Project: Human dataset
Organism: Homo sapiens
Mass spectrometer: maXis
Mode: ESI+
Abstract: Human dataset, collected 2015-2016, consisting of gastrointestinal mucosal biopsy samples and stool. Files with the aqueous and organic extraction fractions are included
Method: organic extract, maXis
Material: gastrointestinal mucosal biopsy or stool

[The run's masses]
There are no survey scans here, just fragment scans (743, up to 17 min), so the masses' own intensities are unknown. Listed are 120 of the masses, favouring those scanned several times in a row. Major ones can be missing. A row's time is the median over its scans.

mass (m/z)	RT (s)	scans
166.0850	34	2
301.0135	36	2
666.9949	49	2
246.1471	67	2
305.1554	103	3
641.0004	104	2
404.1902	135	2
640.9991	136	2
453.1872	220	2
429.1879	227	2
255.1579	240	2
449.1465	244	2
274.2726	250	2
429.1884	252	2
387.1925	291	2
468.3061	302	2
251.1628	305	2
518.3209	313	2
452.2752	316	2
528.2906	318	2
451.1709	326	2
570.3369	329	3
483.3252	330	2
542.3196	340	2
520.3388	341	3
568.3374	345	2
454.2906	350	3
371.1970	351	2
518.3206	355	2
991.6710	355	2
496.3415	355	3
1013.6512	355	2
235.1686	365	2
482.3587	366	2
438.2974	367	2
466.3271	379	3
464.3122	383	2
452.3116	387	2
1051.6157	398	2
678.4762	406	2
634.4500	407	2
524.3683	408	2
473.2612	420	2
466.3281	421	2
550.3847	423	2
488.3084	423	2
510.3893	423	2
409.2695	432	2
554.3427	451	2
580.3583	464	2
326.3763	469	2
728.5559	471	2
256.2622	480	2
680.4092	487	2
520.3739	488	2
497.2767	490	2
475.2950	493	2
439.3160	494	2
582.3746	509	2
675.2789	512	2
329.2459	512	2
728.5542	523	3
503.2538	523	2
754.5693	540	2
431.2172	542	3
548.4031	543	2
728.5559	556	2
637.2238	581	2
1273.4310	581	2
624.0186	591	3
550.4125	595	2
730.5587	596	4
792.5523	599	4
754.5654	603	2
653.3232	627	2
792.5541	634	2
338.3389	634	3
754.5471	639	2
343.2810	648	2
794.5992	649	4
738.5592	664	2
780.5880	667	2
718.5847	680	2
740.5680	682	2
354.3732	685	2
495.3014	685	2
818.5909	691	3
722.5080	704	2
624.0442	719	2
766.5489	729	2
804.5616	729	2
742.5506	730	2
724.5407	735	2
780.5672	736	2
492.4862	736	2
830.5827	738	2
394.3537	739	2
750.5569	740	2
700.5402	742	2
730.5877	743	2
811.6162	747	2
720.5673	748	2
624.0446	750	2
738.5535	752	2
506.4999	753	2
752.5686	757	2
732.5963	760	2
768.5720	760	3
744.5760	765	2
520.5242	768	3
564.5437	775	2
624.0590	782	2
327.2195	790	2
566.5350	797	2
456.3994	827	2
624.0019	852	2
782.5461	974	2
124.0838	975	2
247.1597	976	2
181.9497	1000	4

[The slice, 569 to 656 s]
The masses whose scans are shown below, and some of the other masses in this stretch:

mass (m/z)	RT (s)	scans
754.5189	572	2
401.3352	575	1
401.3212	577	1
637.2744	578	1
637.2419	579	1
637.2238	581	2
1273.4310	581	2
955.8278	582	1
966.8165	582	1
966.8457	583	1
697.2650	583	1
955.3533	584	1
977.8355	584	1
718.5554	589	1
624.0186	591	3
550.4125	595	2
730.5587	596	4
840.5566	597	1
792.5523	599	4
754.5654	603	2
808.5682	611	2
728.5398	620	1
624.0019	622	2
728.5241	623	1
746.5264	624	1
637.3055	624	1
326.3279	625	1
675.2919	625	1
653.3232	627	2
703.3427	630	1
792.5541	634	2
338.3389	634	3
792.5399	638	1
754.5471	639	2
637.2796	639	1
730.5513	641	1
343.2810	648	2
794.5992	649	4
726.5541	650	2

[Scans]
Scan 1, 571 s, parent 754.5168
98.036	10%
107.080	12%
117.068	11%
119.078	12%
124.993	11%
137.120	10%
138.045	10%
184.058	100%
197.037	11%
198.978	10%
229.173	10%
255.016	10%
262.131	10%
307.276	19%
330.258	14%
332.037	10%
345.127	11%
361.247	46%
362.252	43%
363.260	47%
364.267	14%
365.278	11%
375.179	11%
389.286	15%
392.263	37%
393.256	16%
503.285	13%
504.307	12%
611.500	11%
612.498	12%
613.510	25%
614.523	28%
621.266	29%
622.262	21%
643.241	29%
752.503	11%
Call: By mass alone: 117.068 C9H9+, 107.080 C3H11N2O2+. Formula: undetermined. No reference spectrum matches.

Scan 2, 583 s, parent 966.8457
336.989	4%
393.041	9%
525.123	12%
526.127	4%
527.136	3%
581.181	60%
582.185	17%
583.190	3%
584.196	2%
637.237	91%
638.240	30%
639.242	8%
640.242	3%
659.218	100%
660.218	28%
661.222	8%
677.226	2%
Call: Best ion formula, uncertain: C62H112NO6+. Some main peaks are unassigned, so the spectrum may be mixed.

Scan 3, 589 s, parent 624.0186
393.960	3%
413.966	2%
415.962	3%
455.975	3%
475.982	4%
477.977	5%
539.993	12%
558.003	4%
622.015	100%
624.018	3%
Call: Likely inorganic or metal-containing ion.

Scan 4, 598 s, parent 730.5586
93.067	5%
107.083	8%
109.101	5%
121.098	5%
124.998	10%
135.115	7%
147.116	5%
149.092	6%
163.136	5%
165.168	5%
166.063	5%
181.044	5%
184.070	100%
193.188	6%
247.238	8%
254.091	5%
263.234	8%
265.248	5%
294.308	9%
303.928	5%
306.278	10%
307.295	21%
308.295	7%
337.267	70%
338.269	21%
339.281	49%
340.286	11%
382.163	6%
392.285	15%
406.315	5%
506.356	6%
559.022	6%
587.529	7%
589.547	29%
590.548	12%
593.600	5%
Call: By mass alone: 147.116 C11H15+, 135.115 C10H15+. Formula: undetermined. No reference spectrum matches.

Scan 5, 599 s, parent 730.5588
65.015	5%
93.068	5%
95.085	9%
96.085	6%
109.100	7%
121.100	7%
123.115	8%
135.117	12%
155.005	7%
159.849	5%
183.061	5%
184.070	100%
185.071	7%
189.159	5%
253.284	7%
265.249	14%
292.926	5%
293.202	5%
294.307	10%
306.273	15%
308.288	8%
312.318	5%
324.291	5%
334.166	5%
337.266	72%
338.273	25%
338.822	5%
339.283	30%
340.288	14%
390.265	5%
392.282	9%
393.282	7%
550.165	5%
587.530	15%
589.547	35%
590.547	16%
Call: By mass alone: 121.100 C9H13+, 95.085 C7H11+. Formula: undetermined. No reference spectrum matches.

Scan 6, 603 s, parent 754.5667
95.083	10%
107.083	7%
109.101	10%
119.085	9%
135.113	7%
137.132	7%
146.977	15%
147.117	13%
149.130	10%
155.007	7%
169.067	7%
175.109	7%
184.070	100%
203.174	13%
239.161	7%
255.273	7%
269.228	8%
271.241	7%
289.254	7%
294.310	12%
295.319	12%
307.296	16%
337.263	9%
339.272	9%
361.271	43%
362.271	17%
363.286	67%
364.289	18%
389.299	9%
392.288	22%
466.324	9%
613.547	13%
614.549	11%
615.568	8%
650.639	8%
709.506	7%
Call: Best ion formula, uncertain: C43H81NO7P+. This scan alone may not settle the call.
Fragment ions: m/z 615.568 C41H75O3+ (C2H6NO4P lost); m/z 614.549 C40H72NO3+ (C3H9O4P lost); m/z 392.288 C20H43NO4P+; m/z 363.286 C23H39O3+; m/z 361.271 C23H37O3+; m/z 271.241 C20H31+; m/z 147.117 C11H15+; m/z 137.132 C10H17+; m/z 119.085 C9H11+; m/z 109.101 C8H13+

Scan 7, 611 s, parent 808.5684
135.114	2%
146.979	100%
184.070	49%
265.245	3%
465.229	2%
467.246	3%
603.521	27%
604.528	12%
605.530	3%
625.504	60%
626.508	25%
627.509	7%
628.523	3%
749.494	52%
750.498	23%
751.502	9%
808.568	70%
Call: Ion C42H83NO11P+, likely [M+H]+ of C42H82NO11P; structure open. This scan alone may not settle the call.
Fragment ions: m/z 808.568 precursor; m/z 749.494 C39H74O11P+ (C3H9N lost); m/z 146.979 C3HNO6+•
Possible structures for C42H82NO11P [M+H]+ (probability): CCCCCCCCCCCCCCCC(=O)OCC(COP(=O)([O-])OCC[N+](C)(C)C)OC(=O)CCCCCCCC1OOC(CCCCCCCC)O1: 28%; other: 72%

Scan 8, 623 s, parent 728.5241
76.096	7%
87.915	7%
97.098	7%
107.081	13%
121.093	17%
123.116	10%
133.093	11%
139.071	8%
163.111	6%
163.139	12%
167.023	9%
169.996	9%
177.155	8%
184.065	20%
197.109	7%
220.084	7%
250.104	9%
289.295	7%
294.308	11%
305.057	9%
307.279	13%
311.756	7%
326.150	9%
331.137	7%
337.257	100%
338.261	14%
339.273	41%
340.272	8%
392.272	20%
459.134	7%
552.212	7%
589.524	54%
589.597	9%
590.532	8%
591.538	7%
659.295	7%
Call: By mass alone: 123.116 C9H15+, 107.081 C3H11N2O2+. Formula: undetermined. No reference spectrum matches.

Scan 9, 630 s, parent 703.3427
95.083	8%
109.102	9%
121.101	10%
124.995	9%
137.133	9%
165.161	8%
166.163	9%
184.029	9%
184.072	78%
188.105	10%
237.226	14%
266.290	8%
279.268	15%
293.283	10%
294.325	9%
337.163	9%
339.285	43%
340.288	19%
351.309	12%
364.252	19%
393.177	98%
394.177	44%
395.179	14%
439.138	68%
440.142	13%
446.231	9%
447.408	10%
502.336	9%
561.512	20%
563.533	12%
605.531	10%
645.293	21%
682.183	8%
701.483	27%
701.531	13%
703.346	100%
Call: Candidate ion formulas, none certain: C40H46F3N4O4+, score 0.84. If right, neutral C40H45F3N4O4, [M+H]+. If C40H46F3N4O4+: peaks explained: 645.293 C38H40F3N2O4+, 446.231 C28H32NO4+, 293.283 C20H37O+, 279.268 C19H35O+, 124.995 C2F3N2O+, 121.101 C9H13+. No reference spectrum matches.

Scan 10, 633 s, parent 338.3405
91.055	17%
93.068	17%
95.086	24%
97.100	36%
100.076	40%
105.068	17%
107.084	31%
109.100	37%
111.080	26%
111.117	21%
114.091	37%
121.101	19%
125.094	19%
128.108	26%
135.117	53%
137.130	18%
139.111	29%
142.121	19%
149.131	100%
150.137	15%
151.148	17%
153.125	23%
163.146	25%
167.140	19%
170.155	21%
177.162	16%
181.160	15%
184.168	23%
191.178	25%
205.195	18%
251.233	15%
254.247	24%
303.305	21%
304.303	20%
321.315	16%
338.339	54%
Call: Ion formula C22H44NO+; adduct and structure open.
Fragment ions: m/z 338.339 precursor; m/z 321.315 C22H41O+ (NH3 lost); m/z 303.305 C22H39+ (H2O + NH3 lost); m/z 254.247 C16H32NO+ (C6H12 lost); m/z 184.168 C11H22NO+ (C11H22 lost); m/z 177.162 C13H21+; m/z 151.148 C11H19+ (C11H25NO lost); m/z 149.131 C11H17+; m/z 142.121 C8H16NO+ (C14H28 lost); m/z 139.111 C9H15O+ (C13H29N lost); m/z 135.117 C10H15+; m/z 125.094 C8H13O+; m/z 121.101 C9H13+; m/z 114.091 C6H12NO+; m/z 111.117 C8H15+; m/z 111.080 C7H11O+; m/z 109.100 C8H13+; m/z 107.084 C8H11+; m/z 100.076 C5H10NO+; m/z 97.100 C7H13+; m/z 95.086 C7H11+

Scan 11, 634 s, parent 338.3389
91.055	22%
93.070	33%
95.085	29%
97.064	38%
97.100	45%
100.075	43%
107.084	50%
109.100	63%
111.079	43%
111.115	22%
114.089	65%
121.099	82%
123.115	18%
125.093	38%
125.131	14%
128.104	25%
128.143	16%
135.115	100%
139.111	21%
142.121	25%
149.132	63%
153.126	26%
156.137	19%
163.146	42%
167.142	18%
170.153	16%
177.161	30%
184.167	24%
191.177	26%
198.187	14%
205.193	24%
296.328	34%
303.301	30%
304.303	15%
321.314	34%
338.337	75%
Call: Mass differences fit H2O + NH3 to 303.301, C2H2O to 296.328. By mass alone: 128.143 C8H18N+, 123.115 C9H15+, 111.115 C8H15+, 97.100 C7H13+, 95.085 C7H11+, 93.070 C7H9+, 91.055 C7H7+. Formula: undetermined. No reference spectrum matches.

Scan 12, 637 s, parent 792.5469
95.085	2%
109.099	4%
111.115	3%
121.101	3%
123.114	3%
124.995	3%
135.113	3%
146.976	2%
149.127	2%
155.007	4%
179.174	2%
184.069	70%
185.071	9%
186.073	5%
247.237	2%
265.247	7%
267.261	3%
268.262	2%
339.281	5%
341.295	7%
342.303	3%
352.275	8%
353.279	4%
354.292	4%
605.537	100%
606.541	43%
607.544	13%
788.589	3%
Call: Likely the lipid PE 38:3 (C43H80NO8P, [M+Na]+). Another ion of the same compound would help confirm this.

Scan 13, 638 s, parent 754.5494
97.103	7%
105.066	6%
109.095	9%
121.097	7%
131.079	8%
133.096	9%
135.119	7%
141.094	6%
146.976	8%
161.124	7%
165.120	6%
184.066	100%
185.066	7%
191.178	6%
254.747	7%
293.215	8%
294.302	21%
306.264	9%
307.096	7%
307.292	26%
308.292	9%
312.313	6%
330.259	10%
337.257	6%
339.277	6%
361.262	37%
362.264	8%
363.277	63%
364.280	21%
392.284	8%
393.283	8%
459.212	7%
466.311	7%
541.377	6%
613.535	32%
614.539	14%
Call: By mass alone: 133.096 C5H13N2O2+, 121.097 C4H13N2O2+. Formula: undetermined. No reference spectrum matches.

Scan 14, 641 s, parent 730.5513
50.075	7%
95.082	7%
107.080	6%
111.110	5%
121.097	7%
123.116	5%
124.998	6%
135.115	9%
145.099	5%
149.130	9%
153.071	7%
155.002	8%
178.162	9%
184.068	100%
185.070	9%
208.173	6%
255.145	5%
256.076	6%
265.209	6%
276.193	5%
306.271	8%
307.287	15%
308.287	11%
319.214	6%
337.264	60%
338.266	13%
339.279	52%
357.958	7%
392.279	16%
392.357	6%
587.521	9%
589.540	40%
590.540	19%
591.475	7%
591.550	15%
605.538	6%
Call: By mass alone: 123.116 C9H15+, 107.080 C3H11N2O2+. Formula: undetermined. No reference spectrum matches.

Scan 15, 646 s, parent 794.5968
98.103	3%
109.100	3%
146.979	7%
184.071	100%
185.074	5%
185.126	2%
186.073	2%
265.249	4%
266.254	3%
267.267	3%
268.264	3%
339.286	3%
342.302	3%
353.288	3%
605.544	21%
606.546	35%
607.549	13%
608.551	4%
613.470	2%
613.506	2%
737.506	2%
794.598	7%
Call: Best ion formula, uncertain: C46H85NO7P+. This scan alone may not settle the call.
Fragment ions: m/z 794.598 precursor; m/z 605.544 C39H73O4+ (C7H12NO3P lost); m/z 184.071 C5H15NO4P+

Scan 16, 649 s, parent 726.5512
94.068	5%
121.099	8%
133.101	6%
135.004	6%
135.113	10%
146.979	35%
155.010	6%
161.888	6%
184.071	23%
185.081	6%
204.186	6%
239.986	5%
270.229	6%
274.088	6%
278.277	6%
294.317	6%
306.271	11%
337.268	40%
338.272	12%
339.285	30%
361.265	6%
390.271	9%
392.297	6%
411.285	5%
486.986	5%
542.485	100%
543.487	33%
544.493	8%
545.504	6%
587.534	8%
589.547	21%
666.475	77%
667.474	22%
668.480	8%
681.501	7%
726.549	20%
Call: Mass differences fit C3H9N to 667.474. By mass alone: 133.101 C10H13+. Formula: undetermined. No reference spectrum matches.

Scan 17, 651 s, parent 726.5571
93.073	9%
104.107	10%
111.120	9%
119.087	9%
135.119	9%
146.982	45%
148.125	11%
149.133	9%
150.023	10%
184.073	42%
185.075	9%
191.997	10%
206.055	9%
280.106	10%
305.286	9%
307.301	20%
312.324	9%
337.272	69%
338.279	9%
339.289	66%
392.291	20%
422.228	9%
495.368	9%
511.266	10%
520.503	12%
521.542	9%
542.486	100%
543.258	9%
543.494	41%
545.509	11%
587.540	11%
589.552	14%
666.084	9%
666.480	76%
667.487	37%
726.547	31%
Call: By mass alone: 104.107 C5H14NO+. Formula: undetermined. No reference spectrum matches.

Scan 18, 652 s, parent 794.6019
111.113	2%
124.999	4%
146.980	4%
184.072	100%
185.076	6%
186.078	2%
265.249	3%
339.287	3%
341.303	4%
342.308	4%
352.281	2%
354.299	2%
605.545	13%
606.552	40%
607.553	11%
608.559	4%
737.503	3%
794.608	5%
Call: Ion C46H85NO7P+, likely [M+H]+ of C46H84NO7P; structure open. Likely class: Glycerophospholipids. This scan alone may not settle the call.
Fragment ions: m/z 794.608 precursor; m/z 606.552 C35H77NO4P+ (C11H8O3 lost); m/z 605.545 C39H73O4+ (C7H12NO3P lost); m/z 184.072 C5H15NO4P+

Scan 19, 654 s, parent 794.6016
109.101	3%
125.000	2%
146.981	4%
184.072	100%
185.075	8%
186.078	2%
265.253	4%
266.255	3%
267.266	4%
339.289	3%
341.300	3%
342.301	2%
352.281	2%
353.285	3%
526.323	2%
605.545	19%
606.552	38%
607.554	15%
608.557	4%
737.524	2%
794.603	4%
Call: Tentatively the lipid PC O-38:5 (C46H84NO7P, [M+H]+). This scan alone may not settle the call.
Fragment ions: m/z 794.603 precursor; m/z 606.552 C35H77NO4P+ (C11H8O3 lost); m/z 605.545 C39H73O4+ (C7H12NO3P lost); m/z 184.072 C5H15NO4P+

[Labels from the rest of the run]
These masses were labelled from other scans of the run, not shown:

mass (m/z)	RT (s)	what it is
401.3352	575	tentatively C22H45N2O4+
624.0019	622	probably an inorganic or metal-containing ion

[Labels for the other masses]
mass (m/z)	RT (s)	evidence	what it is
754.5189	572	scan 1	unknown
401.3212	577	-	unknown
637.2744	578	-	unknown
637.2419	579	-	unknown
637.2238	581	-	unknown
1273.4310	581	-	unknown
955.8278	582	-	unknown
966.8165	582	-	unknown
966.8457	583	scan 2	tentatively C62H112NO6+ (the spectrum may be mixed)
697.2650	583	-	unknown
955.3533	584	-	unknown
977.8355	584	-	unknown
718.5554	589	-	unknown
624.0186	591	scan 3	probably an inorganic or metal-containing ion
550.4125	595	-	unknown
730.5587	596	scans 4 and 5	unknown
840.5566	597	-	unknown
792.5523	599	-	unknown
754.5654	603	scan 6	tentatively C43H81NO7P+
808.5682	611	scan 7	probably C42H82NO11P [M+H]+
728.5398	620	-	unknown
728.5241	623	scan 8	unknown
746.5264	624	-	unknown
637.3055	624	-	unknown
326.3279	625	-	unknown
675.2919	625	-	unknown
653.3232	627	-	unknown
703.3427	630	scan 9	unknown
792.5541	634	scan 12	likely PE 38:3, C43H80NO8P [M+Na]+
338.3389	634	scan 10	C22H44NO+
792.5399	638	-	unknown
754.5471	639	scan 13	unknown
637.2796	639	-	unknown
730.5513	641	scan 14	unknown
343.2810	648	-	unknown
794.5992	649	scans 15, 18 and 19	tentatively PC O-38:5, C46H84NO7P [M+H]+
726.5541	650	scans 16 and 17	unknown